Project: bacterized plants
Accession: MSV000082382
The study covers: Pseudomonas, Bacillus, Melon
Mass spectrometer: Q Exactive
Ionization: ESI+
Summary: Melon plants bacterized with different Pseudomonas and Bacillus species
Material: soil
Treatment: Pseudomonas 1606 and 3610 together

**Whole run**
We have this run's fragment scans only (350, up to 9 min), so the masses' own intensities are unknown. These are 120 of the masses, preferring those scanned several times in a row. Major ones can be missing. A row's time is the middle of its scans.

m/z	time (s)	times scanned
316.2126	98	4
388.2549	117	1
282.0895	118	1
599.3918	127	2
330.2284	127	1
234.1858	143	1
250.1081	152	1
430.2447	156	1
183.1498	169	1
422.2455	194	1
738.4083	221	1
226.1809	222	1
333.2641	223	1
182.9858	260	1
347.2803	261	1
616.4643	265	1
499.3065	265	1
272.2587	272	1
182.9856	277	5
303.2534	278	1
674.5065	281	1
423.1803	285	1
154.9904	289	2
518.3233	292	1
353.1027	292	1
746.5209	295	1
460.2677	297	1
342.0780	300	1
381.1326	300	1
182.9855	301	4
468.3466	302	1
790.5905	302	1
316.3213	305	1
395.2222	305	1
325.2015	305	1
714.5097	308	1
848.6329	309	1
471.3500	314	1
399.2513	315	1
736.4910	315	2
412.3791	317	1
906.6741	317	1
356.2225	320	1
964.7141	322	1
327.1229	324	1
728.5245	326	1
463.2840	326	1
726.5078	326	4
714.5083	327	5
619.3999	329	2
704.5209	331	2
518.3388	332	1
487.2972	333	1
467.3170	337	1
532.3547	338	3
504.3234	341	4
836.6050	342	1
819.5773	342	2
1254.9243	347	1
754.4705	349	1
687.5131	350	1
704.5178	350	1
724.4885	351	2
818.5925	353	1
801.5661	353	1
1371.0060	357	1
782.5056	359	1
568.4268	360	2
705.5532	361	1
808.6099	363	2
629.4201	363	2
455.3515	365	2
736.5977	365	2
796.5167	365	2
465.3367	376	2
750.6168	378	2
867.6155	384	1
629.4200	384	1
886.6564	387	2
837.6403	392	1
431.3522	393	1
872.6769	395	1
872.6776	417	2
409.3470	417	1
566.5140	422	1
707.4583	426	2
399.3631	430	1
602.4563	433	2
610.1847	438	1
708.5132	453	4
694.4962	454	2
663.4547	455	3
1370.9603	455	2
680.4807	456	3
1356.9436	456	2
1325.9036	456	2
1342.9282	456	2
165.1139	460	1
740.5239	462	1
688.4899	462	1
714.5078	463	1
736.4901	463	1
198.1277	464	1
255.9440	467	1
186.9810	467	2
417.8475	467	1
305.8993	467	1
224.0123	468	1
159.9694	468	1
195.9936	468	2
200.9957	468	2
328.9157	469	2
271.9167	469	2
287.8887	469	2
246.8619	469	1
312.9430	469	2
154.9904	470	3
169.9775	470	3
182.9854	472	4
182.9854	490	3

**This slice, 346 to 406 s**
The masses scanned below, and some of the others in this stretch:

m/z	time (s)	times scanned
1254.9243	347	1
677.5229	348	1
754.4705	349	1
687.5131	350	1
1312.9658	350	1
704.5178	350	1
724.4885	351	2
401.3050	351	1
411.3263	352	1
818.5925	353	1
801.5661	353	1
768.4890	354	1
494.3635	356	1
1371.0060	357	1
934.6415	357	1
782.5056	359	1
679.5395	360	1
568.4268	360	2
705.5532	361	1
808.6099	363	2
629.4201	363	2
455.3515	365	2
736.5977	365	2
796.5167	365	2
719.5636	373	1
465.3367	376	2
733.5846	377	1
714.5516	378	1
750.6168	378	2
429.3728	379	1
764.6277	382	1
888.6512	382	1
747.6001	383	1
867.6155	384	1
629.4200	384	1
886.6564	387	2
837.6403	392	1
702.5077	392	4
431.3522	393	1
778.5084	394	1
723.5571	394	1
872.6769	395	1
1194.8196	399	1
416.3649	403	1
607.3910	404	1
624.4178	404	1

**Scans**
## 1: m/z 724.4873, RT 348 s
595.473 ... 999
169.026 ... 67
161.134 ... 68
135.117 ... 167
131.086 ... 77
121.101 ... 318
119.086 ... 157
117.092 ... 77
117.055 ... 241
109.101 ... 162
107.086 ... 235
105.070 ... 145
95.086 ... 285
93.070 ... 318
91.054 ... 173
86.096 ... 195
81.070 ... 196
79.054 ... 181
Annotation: Composition C38H72NNaO8P+; not identified further. This ion alone may not settle the call.
Peak formulas, by exact mass:
79.054 = C6H7+
81.070 = C6H9+
86.096 = C5H12N+
91.054 = C7H7+
93.070 = C7H9+
95.086 = C7H11+
105.070 = C8H9+
107.086 = C8H11+
109.101 = C8H13+
117.055 = C5H9O3+
117.092 = C6H13O2+
119.086 = C9H11+
121.101 = C9H13+
131.086 = C10H11+
135.117 = C10H15+

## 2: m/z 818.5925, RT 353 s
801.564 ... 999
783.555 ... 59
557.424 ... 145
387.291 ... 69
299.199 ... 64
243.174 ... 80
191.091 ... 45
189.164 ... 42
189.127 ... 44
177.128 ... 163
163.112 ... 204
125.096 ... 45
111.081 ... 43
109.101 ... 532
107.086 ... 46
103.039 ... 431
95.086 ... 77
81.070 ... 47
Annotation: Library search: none. No formula scored well. Neutral losses: NH3 to 801.564. Low-mass fragments fit 163.112 C11H15O+, 109.101 C8H13+, 103.039 C4H7O3+, 95.086 C7H11+.

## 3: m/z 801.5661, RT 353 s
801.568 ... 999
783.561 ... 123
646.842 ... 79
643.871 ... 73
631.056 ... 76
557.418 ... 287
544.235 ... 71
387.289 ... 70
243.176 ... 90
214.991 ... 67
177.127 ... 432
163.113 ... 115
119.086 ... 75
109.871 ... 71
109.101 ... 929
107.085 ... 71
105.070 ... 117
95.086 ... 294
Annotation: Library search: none. No formula scored well. Low-mass fragments fit 119.086 C9H11+, 109.101 C8H13+, 107.085 C8H11+, 105.070 C8H9+, 95.086 C7H11+.

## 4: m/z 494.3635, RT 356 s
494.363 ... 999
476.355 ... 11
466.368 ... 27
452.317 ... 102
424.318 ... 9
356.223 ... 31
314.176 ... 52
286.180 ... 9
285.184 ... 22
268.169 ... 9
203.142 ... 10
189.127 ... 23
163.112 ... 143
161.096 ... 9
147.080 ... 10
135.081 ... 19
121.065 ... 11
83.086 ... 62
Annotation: Ion C32H48NO3+, likely [M+H]+ of C32H47NO3; structure open.
Chance of each structure:
CC1CCC(C(C)C)C(OC(=O)c2ccc(O)c(C(CCN(C(C)C)C(C)C)c3ccccc3)c2)C1 as [M+H]+, p=39%
CC(=O)OC1CCC2(C)C(CCC3(C)C2C(=O)C=C2C4C(C)C(C)CCC4(C)CCC23C)C1(C)C#N as [M+H]+, p=6%
COc1cc(C)c(C(C)(C)c2cc(C3CCCCC3)c(OC(C)=O)cc2C)cc1C1CCCCC1 as [M+NH4]+, p=4%
other, p=51%
Peak formulas, by exact mass:
83.086 = C6H11+
121.065 = C8H9O+
135.081 = C9H11O+
147.080 = C10H11O+
161.096 = C11H13O+
163.112 = C11H15O+
189.127 = C13H17O+
203.142 = C14H19O+
268.169 = C18H22NO+
285.184 = C19H25O2+
286.180 = C18H24NO2+
314.176 = C19H24NO3+ loss of C13H24
356.223 = C22H30NO3+ loss of C10H18
452.317 = C29H42NO3+ loss of C3H6
466.368 = C31H48NO2+ loss of CO
476.355 = C32H46NO2+ loss of H2O
494.363 = C32H48NO3+ precursor

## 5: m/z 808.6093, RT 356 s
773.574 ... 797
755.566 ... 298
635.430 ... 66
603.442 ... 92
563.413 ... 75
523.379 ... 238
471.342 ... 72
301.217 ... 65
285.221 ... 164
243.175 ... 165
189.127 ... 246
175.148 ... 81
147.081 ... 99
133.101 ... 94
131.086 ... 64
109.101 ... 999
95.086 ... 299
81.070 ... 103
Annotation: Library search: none. No formula scored well. Neutral losses: H2O + NH3 to 773.574. Low-mass fragments fit 133.101 C10H13+, 131.086 C10H11+, 109.101 C8H13+, 95.086 C7H11+, 81.070 C6H9+.

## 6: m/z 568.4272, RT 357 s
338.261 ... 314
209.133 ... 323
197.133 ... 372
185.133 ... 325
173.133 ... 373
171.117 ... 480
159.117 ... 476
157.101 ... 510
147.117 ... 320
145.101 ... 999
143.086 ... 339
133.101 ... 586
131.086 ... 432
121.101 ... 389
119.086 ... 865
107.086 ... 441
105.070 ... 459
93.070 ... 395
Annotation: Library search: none. No formula scored well. Low-mass fragments fit 173.133 C13H17+, 171.117 C13H15+, 159.117 C12H15+, 157.101 C12H13+, 147.117 C11H15+, 145.101 C11H13+, 143.086 C11H11+, 133.101 C10H13+, 131.086 C10H11+, 121.101 C9H13+, 119.086 C9H11+, 107.086 C8H11+, 105.070 C8H9+, 93.070 C7H9+.

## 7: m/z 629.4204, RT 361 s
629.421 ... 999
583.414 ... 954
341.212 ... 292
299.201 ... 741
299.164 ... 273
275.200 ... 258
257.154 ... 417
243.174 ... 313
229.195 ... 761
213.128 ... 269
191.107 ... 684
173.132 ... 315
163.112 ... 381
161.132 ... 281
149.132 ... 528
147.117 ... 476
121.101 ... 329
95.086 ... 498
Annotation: Best ion formula, uncertain: C41H57O5+.
Peak formulas, by exact mass:
95.086 = C7H11+
121.101 = C9H13+
147.117 = C11H15+
149.132 = C11H17+
161.132 = C12H17+
163.112 = C11H15O+
173.132 = C13H17+
191.107 = C12H15O2+
213.128 = C15H17O+
229.195 = C17H25+
243.174 = C17H23O+
257.154 = C17H21O2+
275.200 = C18H27O2+
299.164 = C19H23O3+
299.201 = C20H27O2+
341.212 = C22H29O3+
583.414 = C40H55O3+ loss of CH2O2
629.421 = C41H57O5+ precursor

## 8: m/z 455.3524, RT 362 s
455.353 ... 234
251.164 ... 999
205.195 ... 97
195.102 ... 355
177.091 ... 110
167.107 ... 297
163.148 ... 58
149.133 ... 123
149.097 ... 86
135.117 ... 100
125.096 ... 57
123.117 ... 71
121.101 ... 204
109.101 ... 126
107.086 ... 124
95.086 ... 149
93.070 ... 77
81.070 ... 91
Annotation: Composition C30H47O3+; not identified further.
Chance of each structure for C30H46O3 [M+H]+:
CC1=CCCC2(CC(CC(C)C)C3=C(O2)C(C)(C)C(=O)C(C)(C)C3=O)C2CC(C)(C)C2CC1, p=20%
C=C1CCCC2(C)OC3=C(C(=O)C(C)(C)C(=O)C3(C)C)C(CC(C)C)C2CC2C1CC2(C)C, p=16%
CC(C)CC1C2=C(OC3(C)C=C4C(C(C)C)CCC(C)C4CC13)C(C)(C)C(=O)C(C)(C)C2=O, p=12%
C=C1CCC2C(CC(C)C)C3=C(OC2(C)CCC2C1CC2(C)C)C(C)(C)C(=O)C(C)(C)C3=O, p=7%
other, p=45%
Peak formulas, by exact mass:
81.070 = C6H9+
93.070 = C7H9+
95.086 = C7H11+
107.086 = C8H11+
109.101 = C8H13+
121.101 = C9H13+
123.117 = C9H15+
125.096 = C8H13O+
135.117 = C10H15+
149.097 = C10H13O+
149.133 = C11H17+
163.148 = C12H19+
167.107 = C10H15O2+
177.091 = C11H13O2+
195.102 = C11H15O3+
205.195 = C15H25+
251.164 = C15H23O3+
455.353 = C30H47O3+ precursor

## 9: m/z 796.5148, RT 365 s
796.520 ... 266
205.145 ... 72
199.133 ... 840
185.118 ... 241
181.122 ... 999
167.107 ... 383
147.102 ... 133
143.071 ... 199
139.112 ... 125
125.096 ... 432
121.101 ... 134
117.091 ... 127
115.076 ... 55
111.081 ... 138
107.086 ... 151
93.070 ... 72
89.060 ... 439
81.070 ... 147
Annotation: Likely Trinactin, CCC1CC2CCC(O2)C(C)C(=O)OC(CC)CC2CCC(O2)C(C)C(=O)OC(CC)CC2CCC(O2)C(C)C(=O)OC(C)CC2CCC(O2)C(C)C(=O)O1 (C43H70O12, [M+NH4]+). Likely class: Macrolides and analogues.
Chance of each structure for C43H70O12 [M+NH4]+:
Trinactin, CCC1CC2CCC(O2)C(C)C(=O)OC(CC)CC2CCC(O2)C(C)C(=O)OC(CC)CC2CCC(O2)C(C)C(=O)OC(C)CC2CCC(O2)C(C)C(=O)O1, p=78%
CCC1CC2CCC(O2)C(C)C(=O)OC(C)CC2CCC(O2)C(C)C(=O)OC(C(C)C)CC2CCC(O2)C(C)C(=O)OC(C)CC2CCC(O2)C(C)C(=O)O1, p=12%
other, p=10%
Peak formulas, by exact mass:
81.070 = C6H9+
93.070 = C7H9+
107.086 = C8H11+
111.081 = C7H11O+
115.076 = C6H11O2+
117.091 = C6H13O2+
121.101 = C9H13+
125.096 = C8H13O+
139.112 = C9H15O+
143.071 = C7H11O3+
147.102 = C7H15O3+
167.107 = C10H15O2+
181.122 = C11H17O2+
185.118 = C10H17O3+
199.133 = C11H19O3+
205.145 = C10H21O4+
796.520 = C43H74NO12+ precursor

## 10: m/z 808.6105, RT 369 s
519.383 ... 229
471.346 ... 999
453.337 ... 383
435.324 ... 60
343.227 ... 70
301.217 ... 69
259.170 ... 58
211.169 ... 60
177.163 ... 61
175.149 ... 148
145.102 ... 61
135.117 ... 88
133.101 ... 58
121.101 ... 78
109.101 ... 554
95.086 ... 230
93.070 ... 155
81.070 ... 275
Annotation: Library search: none. No formula scored well. Low-mass fragments fit 145.102 C11H13+, 135.117 C10H15+, 133.101 C10H13+, 121.101 C9H13+, 109.101 C8H13+, 95.086 C7H11+, 93.070 C7H9+, 81.070 C6H9+.

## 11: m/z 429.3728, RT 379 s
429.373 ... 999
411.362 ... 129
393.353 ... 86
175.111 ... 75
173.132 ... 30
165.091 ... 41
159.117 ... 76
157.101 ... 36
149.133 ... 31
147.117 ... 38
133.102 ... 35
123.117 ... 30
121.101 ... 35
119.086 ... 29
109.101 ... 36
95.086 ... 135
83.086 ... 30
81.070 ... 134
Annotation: Ion C29H49O2+, likely [M+H]+ of C29H48O2; structure open. Likely class: Steroids and steroid derivatives.
Chance of each structure for C29H48O2 [M+H]+:
CCC(CCC(C)C1CCC2C3C(=O)C=C4CC(O)CCC4(C)C3CCC12C)C(C)C, p=44%
CCC(CCC(C)C1CCC2C3C(C=O)=C4CC(O)CCC4(C)C3CCC12C)C(C)C, p=9%
CCC(CCC(C)C1CCC2C3C(=O)C(=O)C4CCCCC4(C)C3CCC12C)C(C)C, p=5%
Stigmastane-3,6-dione, CCC(CCC(C)C1CCC2C3CC(=O)C4CC(=O)CCC4(C)C3CCC12C)C(C)C, p=5%
CCC(O)(CC)CCCC(C)C1CCC2C3=CC=C4CC(O)CCC4(C)C3CCC21C, p=4%
other, p=33%
Peak formulas, by exact mass:
81.070 = C6H9+
83.086 = C6H11+
95.086 = C7H11+
109.101 = C8H13+
119.086 = C9H11+
121.101 = C9H13+
123.117 = C9H15+
133.102 = C10H13+
147.117 = C11H15+
149.133 = C11H17+
157.101 = C12H13+
159.117 = C12H15+
165.091 = C10H13O2+
173.132 = C13H17+
175.111 = C12H15O+
393.353 = C29H45+ loss of 2 H2O
411.362 = C29H47O+ loss of H2O
429.373 = C29H49O2+ precursor

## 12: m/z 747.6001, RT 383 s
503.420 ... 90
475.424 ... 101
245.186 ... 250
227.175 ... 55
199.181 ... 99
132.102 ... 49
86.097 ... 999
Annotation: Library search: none. Formula candidates: C41H84N2O7P+, score 0.13. Low-mass fragments fit 86.097 C5H12N+.

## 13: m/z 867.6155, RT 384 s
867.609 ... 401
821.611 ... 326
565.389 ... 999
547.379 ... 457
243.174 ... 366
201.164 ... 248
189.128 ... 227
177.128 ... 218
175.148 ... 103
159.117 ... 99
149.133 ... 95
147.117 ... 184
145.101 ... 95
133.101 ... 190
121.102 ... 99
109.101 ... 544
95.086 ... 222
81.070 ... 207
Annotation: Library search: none. No formula scored well. Neutral losses: CH2O2 to 821.611. Low-mass fragments fit 159.117 C12H15+, 149.133 C11H17+, 147.117 C11H15+, 145.101 C11H13+, 133.101 C10H13+, 121.102 C9H13+, 109.101 C8H13+, 95.086 C7H11+, 81.070 C6H9+.

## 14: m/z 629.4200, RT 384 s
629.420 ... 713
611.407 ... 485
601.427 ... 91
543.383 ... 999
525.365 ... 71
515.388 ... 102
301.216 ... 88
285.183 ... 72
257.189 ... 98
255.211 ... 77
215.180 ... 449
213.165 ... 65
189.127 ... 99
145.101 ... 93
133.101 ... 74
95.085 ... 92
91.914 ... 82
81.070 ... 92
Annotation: Ion C41H57O5+, likely [M+H]+ of C41H56O5; structure open.
Chance of each structure for C41H56O5 [M+H]+:
CC1(C)CCCC2(C)C3CC(=O)C45CC(CC6CC7=C(C8CC9C(C)(C=O)CCCC9(C)CC8CC7=O)C4O6)OC=C5C3CCC12 (in silico), p=11%
CC1(C)CCCC2(C)CC3CC(=O)C4=C(C3CC12)C1OC(C4)CC2CC13C(=O)CC1C(CCC4C(C)(C)CCC(=O)C14C)C3=CO2 (in silico), p=4%
other, p=85%
Peak formulas, by exact mass:
81.070 = C6H9+
95.085 = C7H11+
133.101 = C10H13+
145.101 = C11H13+
189.127 = C13H17O+
213.165 = C16H21+
215.180 = C16H23+
255.211 = C19H27+
257.189 = C18H25O+
285.183 = C19H25O2+
301.216 = C20H29O2+
515.388 = C36H51O2+ loss of C5H6O3
543.383 = C37H51O3+ loss of C4H6O2
601.427 = C40H57O4+ loss of CO
611.407 = C41H55O4+ loss of H2O
629.420 = C41H57O5+ precursor

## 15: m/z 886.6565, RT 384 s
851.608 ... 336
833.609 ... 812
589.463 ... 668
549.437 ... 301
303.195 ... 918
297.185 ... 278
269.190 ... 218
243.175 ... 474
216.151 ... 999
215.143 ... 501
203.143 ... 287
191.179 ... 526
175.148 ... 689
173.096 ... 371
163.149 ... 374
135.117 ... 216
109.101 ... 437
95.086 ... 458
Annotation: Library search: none. No formula scored well. Low-mass fragments fit 163.149 C12H19+, 135.117 C10H15+, 109.101 C8H13+, 95.086 C7H11+.

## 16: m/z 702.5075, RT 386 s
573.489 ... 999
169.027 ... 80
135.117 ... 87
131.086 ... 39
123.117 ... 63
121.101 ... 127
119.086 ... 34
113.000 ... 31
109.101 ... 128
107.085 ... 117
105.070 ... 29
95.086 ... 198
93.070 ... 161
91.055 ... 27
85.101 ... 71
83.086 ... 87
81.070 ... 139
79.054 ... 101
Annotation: Composition C38H73NO8P+; not identified further. Likely class: Glycerophospholipids.
Peak formulas, by exact mass:
79.054 = C6H7+
81.070 = C6H9+
83.086 = C6H11+
85.101 = C6H13+
93.070 = C7H9+
95.086 = C7H11+
107.085 = C8H11+
109.101 = C8H13+
121.101 = C9H13+
123.117 = C9H15+
135.117 = C10H15+
169.027 = C4H10O5P+
573.489 = C37H65O4+

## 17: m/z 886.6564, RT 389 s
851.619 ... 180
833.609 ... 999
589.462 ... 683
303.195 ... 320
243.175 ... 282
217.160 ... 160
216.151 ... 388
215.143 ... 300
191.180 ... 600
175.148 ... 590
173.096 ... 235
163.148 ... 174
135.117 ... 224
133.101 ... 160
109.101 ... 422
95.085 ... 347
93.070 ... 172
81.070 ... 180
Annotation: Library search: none. No formula scored well. Neutral losses: H2O + NH3 to 851.619. Low-mass fragments fit 163.148 C12H19+, 135.117 C10H15+, 133.101 C10H13+, 109.101 C8H13+, 95.085 C7H11+, 93.070 C7H9+, 81.070 C6H9+.

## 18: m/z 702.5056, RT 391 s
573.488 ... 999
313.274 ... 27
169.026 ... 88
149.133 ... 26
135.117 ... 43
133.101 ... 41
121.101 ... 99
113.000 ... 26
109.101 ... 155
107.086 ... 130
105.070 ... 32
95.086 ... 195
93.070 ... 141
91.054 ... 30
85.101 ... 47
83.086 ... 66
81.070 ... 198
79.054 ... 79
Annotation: Composition C38H73NO8P+; not identified further. Likely class: Glycerophospholipids.
Peak formulas, by exact mass:
79.054 = C6H7+
81.070 = C6H9+
83.086 = C6H11+
85.101 = C6H13+
93.070 = C7H9+
95.086 = C7H11+
107.086 = C8H11+
109.101 = C8H13+
121.101 = C9H13+
133.101 = C10H13+
135.117 = C10H15+
169.026 = C4H10O5P+
573.488 = C37H65O4+

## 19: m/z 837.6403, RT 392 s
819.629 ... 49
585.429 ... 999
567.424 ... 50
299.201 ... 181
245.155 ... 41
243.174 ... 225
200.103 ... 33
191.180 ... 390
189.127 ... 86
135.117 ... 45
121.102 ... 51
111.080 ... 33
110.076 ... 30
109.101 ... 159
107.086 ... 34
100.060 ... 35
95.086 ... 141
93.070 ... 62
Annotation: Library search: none. No formula scored well. Low-mass fragments fit 121.102 C9H13+, 109.101 C8H13+, 95.086 C7H11+, 93.070 C7H9+.

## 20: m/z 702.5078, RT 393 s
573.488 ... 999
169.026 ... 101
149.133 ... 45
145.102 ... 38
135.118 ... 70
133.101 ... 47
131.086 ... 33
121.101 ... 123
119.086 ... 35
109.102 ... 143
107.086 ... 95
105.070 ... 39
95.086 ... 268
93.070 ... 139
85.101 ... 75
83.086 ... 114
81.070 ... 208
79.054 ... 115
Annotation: Composition C38H73NO8P+; not identified further. Likely class: Glycerophospholipids.
Peak formulas, by exact mass:
79.054 = C6H7+
81.070 = C6H9+
83.086 = C6H11+
85.101 = C6H13+
93.070 = C7H9+
95.086 = C7H11+
107.086 = C8H11+
109.102 = C8H13+
121.101 = C9H13+
133.101 = C10H13+
135.118 = C10H15+
149.133 = C11H17+
169.026 = C4H10O5P+
573.488 = C37H65O4+

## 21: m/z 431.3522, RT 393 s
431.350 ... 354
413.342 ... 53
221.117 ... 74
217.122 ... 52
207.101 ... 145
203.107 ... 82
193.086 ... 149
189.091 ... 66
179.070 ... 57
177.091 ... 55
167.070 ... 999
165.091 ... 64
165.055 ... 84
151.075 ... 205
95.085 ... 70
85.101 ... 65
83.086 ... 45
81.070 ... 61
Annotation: Composition C28H47O3+; not identified further. Likely class: Prenol lipids.
Peak formulas, by exact mass:
81.070 = C6H9+
83.086 = C6H11+
85.101 = C6H13+
95.085 = C7H11+
151.075 = C9H11O2+
165.055 = C9H9O3+
165.091 = C10H13O2+
167.070 = C9H11O3+
177.091 = C11H13O2+
179.070 = C10H11O3+
189.091 = C12H13O2+
193.086 = C11H13O3+
203.107 = C13H15O2+
207.101 = C12H15O3+
217.122 = C14H17O2+
221.117 = C13H17O3+
413.342 = C28H45O2+ loss of H2O
431.350 = C28H47O3+ precursor

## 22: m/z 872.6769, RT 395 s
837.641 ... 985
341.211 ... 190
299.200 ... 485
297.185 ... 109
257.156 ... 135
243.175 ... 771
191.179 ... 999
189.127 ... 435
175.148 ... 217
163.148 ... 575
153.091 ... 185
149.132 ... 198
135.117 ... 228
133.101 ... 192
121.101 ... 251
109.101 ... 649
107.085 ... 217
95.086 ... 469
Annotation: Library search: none. No formula scored well. Neutral losses: H2O + NH3 to 837.641. Low-mass fragments fit 163.148 C12H19+, 149.132 C11H17+, 135.117 C10H15+, 133.101 C10H13+, 121.101 C9H13+, 109.101 C8H13+, 107.085 C8H11+, 95.086 C7H11+.

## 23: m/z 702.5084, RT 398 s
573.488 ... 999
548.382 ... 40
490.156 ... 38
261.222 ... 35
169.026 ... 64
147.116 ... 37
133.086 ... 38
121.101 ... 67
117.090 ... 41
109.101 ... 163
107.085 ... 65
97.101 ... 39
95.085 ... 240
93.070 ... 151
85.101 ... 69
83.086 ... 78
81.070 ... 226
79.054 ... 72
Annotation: Composition C38H73NO8P+; not identified further. Likely class: Glycerophospholipids.
Peak formulas, by exact mass:
79.054 = C6H7+
81.070 = C6H9+
83.086 = C6H11+
85.101 = C6H13+
93.070 = C7H9+
95.085 = C7H11+
107.085 = C8H11+
109.101 = C8H13+
117.090 = C6H13O2+
121.101 = C9H13+
169.026 = C4H10O5P+
573.488 = C37H65O4+

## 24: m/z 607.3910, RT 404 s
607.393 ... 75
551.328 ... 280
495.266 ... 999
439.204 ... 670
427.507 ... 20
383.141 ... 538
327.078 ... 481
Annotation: Ion C38H56O4P+, likely [M+H]+ of C38H55O4P; structure open. Likely class: Organic phosphoric acids and derivatives.
Chance of each structure for C38H55O4P [M+H]+:
CC(C)(C)c1ccc(OP(=O)(Oc2ccc(C(C)(C)C)cc2C(C)(C)C)Oc2ccc(C(C)(C)C)cc2C(C)(C)C)cc1 (in silico), p=15%
(2-tert-butylphenyl) bis(2,4-ditert-butylphenyl) phosphate, CC(C)(C)c1ccc(OP(=O)(Oc2ccccc2C(C)(C)C)Oc2ccc(C(C)(C)C)cc2C(C)(C)C)c(C(C)(C)C)c1, p=14%
other, p=71%
Peak formulas, by exact mass:
327.078 = C18H16O4P+
383.141 = C22H24O4P+
439.204 = C26H32O4P+ loss of C12H24
495.266 = C30H40O4P+ loss of C8H16
551.328 = C34H48O4P+ loss of C4H8
607.393 = C38H56O4P+ precursor

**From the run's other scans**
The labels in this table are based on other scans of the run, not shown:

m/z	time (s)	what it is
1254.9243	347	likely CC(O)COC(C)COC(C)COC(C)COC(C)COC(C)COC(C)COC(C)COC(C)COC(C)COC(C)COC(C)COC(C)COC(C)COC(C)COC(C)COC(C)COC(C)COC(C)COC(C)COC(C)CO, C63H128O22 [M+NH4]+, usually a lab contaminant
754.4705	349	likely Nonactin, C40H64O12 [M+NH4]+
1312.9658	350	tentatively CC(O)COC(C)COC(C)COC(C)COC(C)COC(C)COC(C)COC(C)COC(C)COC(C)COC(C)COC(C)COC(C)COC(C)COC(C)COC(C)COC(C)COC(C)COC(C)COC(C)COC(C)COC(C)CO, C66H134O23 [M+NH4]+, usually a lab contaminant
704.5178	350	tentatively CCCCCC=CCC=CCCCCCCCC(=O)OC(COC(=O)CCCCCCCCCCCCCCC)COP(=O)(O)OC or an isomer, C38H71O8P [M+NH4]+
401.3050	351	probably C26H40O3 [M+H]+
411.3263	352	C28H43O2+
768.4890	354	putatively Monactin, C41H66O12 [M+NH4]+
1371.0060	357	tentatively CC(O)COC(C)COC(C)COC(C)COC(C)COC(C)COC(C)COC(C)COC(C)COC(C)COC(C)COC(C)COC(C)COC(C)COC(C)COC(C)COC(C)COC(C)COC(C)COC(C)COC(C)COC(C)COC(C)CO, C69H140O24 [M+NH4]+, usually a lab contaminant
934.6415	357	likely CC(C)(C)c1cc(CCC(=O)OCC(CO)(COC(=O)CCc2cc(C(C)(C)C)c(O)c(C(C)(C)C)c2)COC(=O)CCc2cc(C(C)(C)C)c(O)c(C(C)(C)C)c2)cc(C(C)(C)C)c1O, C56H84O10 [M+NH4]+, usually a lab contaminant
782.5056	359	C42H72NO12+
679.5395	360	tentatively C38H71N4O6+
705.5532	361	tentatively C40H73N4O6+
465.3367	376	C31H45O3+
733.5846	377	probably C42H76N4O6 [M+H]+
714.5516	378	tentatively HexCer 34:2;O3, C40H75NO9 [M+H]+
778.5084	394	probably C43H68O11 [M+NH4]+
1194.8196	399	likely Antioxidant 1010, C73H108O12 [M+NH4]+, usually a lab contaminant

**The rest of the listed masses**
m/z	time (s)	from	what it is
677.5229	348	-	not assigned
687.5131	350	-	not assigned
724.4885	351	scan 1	probably C38H72NNaO8P+
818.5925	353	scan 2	not assigned
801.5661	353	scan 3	not assigned
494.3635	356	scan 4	probably C32H47NO3 [M+H]+
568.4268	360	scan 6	not assigned
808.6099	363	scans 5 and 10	not assigned
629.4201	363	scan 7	tentatively C41H57O5+
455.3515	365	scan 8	C30H47O3+
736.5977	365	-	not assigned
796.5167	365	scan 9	likely Trinactin, C43H70O12 [M+NH4]+
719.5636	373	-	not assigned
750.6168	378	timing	probably [M+NH4]+ of the molecule that gives 733.5846 (C42H76N4O6)
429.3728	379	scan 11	probably C29H48O2 [M+H]+
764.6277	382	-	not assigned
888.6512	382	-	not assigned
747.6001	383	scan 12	not assigned
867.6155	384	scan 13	not assigned
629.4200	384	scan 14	probably C41H56O5 [M+H]+
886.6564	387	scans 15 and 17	not assigned
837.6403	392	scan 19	not assigned
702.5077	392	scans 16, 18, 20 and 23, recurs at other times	C38H73NO8P+ (perhaps background, or a peak's tail)
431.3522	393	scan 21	C28H47O3+
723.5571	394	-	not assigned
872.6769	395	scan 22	not assigned
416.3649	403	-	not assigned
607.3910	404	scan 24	probably C38H55O4P [M+H]+
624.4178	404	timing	probably [M+NH4]+ of the molecule that gives 607.3910 (C38H55O4P)

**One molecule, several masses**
- At 377 s, 2 masses probably come from one molecule, C42H76N4O6: 733.5846 [M+H]+ and 750.6168 [M+NH4]+.
- At 404 s, 2 masses probably come from one molecule, C38H55O4P: 607.3910 [M+H]+ and 624.4178 [M+NH4]+.